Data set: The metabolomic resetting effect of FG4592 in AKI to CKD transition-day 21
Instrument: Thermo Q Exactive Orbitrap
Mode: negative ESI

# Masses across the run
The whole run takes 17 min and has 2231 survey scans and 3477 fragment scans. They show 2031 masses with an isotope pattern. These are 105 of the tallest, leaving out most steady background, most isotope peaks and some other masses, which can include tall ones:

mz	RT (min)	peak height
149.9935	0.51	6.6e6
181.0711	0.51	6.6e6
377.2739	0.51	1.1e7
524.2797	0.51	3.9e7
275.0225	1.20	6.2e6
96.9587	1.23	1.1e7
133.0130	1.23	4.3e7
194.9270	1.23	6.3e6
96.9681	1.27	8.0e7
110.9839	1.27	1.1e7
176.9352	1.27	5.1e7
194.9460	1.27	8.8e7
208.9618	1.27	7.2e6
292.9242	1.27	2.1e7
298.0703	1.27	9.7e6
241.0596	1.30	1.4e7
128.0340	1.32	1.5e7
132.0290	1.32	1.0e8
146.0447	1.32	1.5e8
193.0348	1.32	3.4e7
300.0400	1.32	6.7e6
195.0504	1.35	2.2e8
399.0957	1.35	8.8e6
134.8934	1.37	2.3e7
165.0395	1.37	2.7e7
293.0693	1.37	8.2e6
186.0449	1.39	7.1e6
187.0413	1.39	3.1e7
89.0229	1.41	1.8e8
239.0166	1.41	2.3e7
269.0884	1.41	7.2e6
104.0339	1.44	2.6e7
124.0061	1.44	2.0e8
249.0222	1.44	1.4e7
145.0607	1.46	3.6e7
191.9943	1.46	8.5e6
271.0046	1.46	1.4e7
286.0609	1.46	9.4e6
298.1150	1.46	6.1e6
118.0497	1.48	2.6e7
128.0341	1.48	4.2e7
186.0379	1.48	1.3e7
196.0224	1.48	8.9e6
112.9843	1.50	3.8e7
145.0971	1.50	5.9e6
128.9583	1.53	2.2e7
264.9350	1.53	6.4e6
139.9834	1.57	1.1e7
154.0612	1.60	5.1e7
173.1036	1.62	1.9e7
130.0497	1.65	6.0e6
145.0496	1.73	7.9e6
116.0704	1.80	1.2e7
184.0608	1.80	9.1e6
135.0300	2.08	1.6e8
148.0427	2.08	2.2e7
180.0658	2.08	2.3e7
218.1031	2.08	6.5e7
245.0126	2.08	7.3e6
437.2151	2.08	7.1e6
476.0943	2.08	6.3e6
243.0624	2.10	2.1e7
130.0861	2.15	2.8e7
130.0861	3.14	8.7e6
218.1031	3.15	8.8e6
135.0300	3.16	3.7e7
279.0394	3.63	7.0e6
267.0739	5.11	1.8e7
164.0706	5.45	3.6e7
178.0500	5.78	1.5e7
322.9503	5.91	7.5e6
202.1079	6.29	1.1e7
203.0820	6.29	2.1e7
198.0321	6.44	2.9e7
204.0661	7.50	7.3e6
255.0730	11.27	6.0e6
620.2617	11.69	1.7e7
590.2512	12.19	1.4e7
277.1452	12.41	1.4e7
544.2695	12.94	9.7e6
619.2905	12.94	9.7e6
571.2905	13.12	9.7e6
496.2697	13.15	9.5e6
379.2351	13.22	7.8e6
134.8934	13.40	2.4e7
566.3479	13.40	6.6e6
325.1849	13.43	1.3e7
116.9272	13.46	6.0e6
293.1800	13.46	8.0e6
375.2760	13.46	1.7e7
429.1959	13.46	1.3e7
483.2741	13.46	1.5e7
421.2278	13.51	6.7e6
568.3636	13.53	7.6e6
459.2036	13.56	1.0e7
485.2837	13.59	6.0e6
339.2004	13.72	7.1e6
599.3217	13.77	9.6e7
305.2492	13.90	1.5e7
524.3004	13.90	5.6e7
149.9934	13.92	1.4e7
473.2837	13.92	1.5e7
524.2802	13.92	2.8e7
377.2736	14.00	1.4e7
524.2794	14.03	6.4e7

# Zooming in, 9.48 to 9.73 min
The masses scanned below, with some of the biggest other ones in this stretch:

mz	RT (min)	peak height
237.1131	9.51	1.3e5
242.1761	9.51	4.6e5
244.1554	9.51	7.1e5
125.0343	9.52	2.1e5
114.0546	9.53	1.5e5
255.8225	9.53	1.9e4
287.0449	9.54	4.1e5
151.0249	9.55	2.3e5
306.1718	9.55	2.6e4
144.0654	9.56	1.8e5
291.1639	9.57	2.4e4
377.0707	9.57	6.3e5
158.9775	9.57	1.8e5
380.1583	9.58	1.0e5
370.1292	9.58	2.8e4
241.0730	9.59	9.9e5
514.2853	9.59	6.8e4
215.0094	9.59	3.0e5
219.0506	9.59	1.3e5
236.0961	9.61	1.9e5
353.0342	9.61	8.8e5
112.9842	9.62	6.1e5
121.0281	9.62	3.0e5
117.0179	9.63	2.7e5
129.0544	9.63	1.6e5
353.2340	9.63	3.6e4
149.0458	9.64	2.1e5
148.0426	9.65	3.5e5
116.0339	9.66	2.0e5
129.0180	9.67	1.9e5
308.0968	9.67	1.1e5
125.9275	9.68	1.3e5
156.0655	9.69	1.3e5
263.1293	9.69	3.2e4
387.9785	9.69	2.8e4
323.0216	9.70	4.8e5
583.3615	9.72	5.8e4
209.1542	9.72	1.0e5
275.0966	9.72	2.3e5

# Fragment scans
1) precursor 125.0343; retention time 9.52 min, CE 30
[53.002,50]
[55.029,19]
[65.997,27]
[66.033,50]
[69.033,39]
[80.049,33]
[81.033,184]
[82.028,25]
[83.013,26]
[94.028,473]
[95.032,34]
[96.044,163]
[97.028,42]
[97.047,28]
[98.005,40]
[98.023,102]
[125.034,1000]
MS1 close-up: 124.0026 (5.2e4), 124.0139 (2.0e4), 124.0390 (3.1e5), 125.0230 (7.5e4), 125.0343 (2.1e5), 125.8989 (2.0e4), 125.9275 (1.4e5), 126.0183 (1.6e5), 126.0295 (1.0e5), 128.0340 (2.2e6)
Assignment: Ion C5H5N2O2-, likely [M-H]- of C5H6N2O2; structure open.

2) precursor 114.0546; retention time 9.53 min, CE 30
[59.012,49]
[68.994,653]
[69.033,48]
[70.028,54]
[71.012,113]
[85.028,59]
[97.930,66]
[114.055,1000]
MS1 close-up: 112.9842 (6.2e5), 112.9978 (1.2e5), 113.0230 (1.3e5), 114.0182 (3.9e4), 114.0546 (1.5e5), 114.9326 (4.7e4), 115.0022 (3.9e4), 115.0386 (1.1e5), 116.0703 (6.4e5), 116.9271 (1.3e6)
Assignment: Ion C5H8NO2-, likely [M-H]- of C5H9NO2; structure open.

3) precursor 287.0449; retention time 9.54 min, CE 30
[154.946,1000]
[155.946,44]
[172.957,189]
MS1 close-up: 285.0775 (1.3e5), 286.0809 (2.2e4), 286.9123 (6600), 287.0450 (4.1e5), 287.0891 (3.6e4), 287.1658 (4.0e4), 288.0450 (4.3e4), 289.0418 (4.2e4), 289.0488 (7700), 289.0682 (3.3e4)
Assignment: Reads as inorganic or metal-containing ion. (p = 0.80)

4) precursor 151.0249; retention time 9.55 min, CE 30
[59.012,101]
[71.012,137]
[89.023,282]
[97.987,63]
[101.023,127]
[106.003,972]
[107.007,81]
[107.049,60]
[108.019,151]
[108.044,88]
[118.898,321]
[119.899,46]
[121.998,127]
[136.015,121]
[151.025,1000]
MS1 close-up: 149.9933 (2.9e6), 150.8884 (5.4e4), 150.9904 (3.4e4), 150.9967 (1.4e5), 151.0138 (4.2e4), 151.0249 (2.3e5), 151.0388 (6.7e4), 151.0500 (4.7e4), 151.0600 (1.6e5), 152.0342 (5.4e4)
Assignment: Mass differences fit CH3NO to 106.003. Low-mass fragments fit 89.023 C3H5O3-, 71.012 C3H3O2-, 59.012 C2H3O2-. The spectrum may be mixed.

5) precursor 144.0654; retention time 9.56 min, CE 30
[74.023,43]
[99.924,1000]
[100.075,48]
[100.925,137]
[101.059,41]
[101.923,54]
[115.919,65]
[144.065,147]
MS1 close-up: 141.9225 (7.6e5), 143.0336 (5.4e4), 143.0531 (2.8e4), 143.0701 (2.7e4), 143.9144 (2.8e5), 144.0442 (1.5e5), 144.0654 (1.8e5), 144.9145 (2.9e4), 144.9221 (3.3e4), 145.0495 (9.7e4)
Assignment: Composition C6H10NO3-; not identified further. Some main peaks are unassigned, so the spectrum may be mixed. The spectrum may be mixed.

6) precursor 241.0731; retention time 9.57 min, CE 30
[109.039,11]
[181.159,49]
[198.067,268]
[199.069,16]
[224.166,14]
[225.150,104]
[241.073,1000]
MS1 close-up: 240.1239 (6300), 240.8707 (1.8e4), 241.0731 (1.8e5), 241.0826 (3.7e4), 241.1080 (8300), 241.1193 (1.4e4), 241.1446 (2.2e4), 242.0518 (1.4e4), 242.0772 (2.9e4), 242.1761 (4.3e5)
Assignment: Ion formula probably C12H9N4O2-. (p = 0.64).
Peak formulas, by exact mass: 109.039 = C5H5N2O-; 198.067 = C11H8N3O- loss of HNCO; 241.073 = precursor

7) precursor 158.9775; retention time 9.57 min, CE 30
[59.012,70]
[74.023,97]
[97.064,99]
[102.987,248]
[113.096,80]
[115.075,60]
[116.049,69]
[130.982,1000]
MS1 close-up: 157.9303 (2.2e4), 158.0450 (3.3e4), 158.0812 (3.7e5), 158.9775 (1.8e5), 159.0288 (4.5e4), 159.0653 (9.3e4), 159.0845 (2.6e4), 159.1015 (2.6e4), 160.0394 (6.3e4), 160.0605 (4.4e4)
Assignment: Mass differences fit CO to 130.982. The spectrum may be mixed.

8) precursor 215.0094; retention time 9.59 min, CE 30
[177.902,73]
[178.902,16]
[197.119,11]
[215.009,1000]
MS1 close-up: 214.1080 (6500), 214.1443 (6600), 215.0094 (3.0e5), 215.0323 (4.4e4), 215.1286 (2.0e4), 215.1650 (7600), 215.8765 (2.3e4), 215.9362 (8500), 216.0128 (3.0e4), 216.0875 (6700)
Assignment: Reads as inorganic or metal-containing ion. (p = 0.80)

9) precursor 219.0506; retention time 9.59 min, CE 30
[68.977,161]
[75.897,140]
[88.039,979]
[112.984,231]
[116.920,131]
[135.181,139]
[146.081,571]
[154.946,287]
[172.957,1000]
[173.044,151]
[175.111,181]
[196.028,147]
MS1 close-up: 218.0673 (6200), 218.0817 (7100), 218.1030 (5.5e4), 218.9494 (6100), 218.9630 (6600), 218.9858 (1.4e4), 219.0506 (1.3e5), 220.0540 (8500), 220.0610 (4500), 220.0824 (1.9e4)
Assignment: Mass differences fit CH2O2 to 173.044. Low-mass fragments fit 88.039 C3H6NO2-.

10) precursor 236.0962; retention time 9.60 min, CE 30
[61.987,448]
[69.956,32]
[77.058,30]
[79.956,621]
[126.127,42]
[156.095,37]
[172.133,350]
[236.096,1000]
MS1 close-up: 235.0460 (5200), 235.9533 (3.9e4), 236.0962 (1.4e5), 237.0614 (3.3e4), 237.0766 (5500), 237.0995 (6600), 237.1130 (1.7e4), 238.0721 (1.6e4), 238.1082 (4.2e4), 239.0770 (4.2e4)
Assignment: Candidate ion formulas, none certain: C9H18NO4S- 0.84. Under C9H18NO4S-: assigned product ions: 172.133 C9H18NO2-, 126.127 C8H16N-, 77.058 C3H9O2-.

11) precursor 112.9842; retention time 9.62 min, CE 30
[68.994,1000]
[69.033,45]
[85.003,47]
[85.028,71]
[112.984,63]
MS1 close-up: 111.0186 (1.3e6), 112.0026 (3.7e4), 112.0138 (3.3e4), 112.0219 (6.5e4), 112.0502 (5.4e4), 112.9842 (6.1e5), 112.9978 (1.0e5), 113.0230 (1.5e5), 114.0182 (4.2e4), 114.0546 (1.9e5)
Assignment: Likely Trifluoroacetic acid, O=C(O)C(F)(F)F (C2HF3O2, [M-H]-). (p = 0.81).
Candidates for C2HF3O2 [M-H]-, with the chance of each: Trifluoroacetic acid, O=C(O)C(F)(F)F 0.81; not listed 0.19
Peak formulas, by exact mass: 68.994 = CF3- loss of CO2; 112.984 = precursor

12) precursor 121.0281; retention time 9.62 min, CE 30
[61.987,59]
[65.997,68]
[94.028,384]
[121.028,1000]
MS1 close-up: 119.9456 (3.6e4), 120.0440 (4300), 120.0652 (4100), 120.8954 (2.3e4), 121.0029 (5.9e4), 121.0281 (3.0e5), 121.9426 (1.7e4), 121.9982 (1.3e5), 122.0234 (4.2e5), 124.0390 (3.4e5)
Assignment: Ion formula probably C7H5O2-.

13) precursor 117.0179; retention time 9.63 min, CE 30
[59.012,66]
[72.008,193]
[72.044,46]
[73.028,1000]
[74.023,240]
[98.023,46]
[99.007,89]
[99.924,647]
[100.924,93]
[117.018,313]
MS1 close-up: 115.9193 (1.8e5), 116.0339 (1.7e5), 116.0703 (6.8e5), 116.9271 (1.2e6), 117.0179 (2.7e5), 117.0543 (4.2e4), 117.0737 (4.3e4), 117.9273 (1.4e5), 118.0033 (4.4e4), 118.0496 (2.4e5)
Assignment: Mass differences fit CO2 to 73.028. Low-mass fragments fit 73.028 C3H5O2-, 72.008 C2H2NO2-, 59.012 C2H3O2-. The spectrum may be mixed.

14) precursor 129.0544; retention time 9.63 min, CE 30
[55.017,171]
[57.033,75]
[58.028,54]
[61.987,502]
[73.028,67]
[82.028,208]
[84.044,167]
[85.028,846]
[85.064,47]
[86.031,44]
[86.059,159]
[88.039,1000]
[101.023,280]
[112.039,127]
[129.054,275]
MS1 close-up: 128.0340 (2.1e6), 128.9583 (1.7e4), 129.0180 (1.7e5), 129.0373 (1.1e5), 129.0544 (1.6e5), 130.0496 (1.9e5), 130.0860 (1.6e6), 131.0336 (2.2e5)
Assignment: Low-mass fragments fit 88.039 C3H6NO2-, 73.028 C3H5O2-, 58.028 C2H4NO-, 57.033 C3H5O-, 55.017 C3H3O-. The spectrum may be mixed.

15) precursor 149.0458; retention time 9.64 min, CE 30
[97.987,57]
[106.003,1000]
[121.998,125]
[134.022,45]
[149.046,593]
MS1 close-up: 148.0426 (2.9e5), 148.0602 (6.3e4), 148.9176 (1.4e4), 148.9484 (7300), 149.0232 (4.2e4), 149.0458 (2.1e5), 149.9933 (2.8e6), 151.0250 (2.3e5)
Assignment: Ion formula probably C6H5N4O-. (p = 0.64).
Peak formulas, by exact mass: 106.003 = C4N3O- loss of C2H5N; 149.046 = precursor

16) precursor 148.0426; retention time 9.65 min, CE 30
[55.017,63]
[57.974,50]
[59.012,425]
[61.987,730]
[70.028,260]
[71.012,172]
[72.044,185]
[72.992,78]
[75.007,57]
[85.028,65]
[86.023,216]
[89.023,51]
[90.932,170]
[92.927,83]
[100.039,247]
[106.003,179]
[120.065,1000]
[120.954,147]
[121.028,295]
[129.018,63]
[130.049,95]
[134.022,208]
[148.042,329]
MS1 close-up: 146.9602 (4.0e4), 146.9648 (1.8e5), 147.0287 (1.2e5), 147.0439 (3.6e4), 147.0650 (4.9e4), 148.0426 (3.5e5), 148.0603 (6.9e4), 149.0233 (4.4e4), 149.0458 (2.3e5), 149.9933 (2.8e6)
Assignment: Mass differences fit CH4S to 100.039. Low-mass fragments fit 86.023 C3H4NO2-, 72.044 C3H6NO-, 71.012 C3H3O2-, 70.028 C3H4NO-, 59.012 C2H3O2-, 55.017 C3H3O-.

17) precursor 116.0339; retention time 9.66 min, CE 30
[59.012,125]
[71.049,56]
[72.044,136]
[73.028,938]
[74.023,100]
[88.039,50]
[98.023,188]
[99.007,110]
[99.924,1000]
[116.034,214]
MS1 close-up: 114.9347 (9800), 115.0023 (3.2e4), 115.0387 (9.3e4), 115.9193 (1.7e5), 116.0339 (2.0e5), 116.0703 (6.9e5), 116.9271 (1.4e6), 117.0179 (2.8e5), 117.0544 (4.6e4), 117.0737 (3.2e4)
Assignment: Mass differences fit HNCO to 73.028. Low-mass fragments fit 74.023 C2H4NO2-, 73.028 C3H5O2-, 72.044 C3H6NO-, 59.012 C2H3O2-. The spectrum may be mixed.

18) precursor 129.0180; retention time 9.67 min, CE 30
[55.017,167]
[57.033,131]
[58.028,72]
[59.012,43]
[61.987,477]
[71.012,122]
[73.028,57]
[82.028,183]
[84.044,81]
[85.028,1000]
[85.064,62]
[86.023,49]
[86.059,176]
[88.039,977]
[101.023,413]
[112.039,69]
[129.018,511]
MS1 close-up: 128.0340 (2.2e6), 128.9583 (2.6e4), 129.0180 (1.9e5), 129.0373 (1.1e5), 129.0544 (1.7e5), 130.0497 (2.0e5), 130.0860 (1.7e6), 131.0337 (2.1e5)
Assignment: Ion formula probably C5H5O4-. Possibly formed in the source. (p = 0.86) The spectrum may be mixed.
Peak formulas, by exact mass: 55.017 = C3H3O- loss of C2H2O3; 57.033 = C3H5O- loss of C2O3; 59.012 = C2H3O2- loss of C3H2O2; 71.012 = C3H3O2- loss of C2H2O2; 73.028 = C3H5O2- loss of C2O2; 85.028 = C4H5O2- loss of CO2; 101.023 = C4H5O3- loss of CO; 129.018 = precursor

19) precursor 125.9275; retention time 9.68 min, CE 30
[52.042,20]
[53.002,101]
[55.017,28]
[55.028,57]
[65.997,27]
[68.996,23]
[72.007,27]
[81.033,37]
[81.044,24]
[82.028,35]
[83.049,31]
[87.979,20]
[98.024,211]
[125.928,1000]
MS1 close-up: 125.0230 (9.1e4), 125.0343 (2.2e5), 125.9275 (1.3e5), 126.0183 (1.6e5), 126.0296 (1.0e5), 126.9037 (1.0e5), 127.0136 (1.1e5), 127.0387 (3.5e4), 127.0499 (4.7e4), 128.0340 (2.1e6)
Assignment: No annotation. The spectrum may be mixed.

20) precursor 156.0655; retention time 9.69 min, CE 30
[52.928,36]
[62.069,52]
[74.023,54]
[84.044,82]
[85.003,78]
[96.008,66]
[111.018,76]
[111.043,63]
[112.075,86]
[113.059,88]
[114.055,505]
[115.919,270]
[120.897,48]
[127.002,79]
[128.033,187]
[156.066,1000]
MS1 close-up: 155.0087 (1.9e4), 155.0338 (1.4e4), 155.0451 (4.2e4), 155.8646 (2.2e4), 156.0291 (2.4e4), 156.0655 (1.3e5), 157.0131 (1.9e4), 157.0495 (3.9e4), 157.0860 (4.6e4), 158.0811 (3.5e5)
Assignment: Ion formula probably C7H10NO3-. (p = 0.64).
Peak formulas, by exact mass: 74.023 = C2H4NO2- loss of C5H6O; 84.044 = C4H6NO- loss of C3H4O2; 96.008 = C4H2NO2- loss of C3H8O; 111.043 = C6H7O2- loss of CH3NO; 112.075 = C6H10NO- loss of CO2; 113.059 = C6H9O2- loss of HNCO; 114.055 = C5H8NO2- loss of C2H2O; 128.033 = C5H6NO3- loss of C2H4; 156.066 = precursor

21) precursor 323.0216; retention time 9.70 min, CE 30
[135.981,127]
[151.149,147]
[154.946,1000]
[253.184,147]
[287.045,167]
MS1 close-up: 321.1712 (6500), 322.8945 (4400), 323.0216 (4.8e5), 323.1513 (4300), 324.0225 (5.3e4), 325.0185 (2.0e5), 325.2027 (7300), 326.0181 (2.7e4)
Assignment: Mass differences fit HCl to 287.045.

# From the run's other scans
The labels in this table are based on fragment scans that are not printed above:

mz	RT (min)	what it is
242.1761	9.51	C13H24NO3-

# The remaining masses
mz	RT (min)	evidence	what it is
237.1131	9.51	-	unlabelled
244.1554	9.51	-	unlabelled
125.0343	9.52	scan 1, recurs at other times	probably C5H6N2O2 [M-H]- (perhaps background, or a peak's tail)
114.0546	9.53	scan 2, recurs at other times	probably C5H9NO2 [M-H]- (perhaps background, or a peak's tail)
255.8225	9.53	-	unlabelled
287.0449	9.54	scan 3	probably an inorganic or metal-containing ion
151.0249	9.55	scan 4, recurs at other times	unlabelled (perhaps background, or a peak's tail)
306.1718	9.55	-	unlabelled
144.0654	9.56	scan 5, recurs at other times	probably C6H10NO3- (the spectrum may be mixed) (perhaps background, or a peak's tail)
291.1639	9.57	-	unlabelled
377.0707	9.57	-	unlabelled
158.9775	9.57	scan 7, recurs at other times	unlabelled (perhaps background, or a peak's tail)
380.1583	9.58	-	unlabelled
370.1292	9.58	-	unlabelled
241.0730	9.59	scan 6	tentatively C12H9N4O2-
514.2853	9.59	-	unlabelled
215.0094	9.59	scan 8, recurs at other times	probably an inorganic or metal-containing ion (perhaps background, or a peak's tail)
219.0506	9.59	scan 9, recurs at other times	unlabelled (perhaps background, or a peak's tail)
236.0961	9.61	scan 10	unlabelled
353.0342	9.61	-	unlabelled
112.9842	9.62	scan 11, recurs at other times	likely Trifluoroacetic acid, C2HF3O2 [M-H]-, usually a lab contaminant (perhaps background, or a peak's tail)
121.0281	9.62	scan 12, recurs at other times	tentatively C7H5O2- (perhaps background, or a peak's tail)
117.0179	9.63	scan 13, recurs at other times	unlabelled (perhaps background, or a peak's tail)
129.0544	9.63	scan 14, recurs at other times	unlabelled (perhaps background, or a peak's tail)
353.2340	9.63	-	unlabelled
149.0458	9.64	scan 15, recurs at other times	tentatively C6H5N4O- (perhaps background, or a peak's tail)
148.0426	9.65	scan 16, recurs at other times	unlabelled (perhaps background, or a peak's tail)
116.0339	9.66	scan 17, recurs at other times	unlabelled (perhaps background, or a peak's tail)
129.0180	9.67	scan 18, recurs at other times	tentatively C5H5O4- (the spectrum may be mixed) (perhaps background, or a peak's tail)
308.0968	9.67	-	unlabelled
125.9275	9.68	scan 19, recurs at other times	unlabelled (perhaps background, or a peak's tail)
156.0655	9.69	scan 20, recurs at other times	tentatively C7H10NO3- (perhaps background, or a peak's tail)
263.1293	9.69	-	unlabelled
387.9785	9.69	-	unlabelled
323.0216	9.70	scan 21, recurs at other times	unlabelled (perhaps background, or a peak's tail)
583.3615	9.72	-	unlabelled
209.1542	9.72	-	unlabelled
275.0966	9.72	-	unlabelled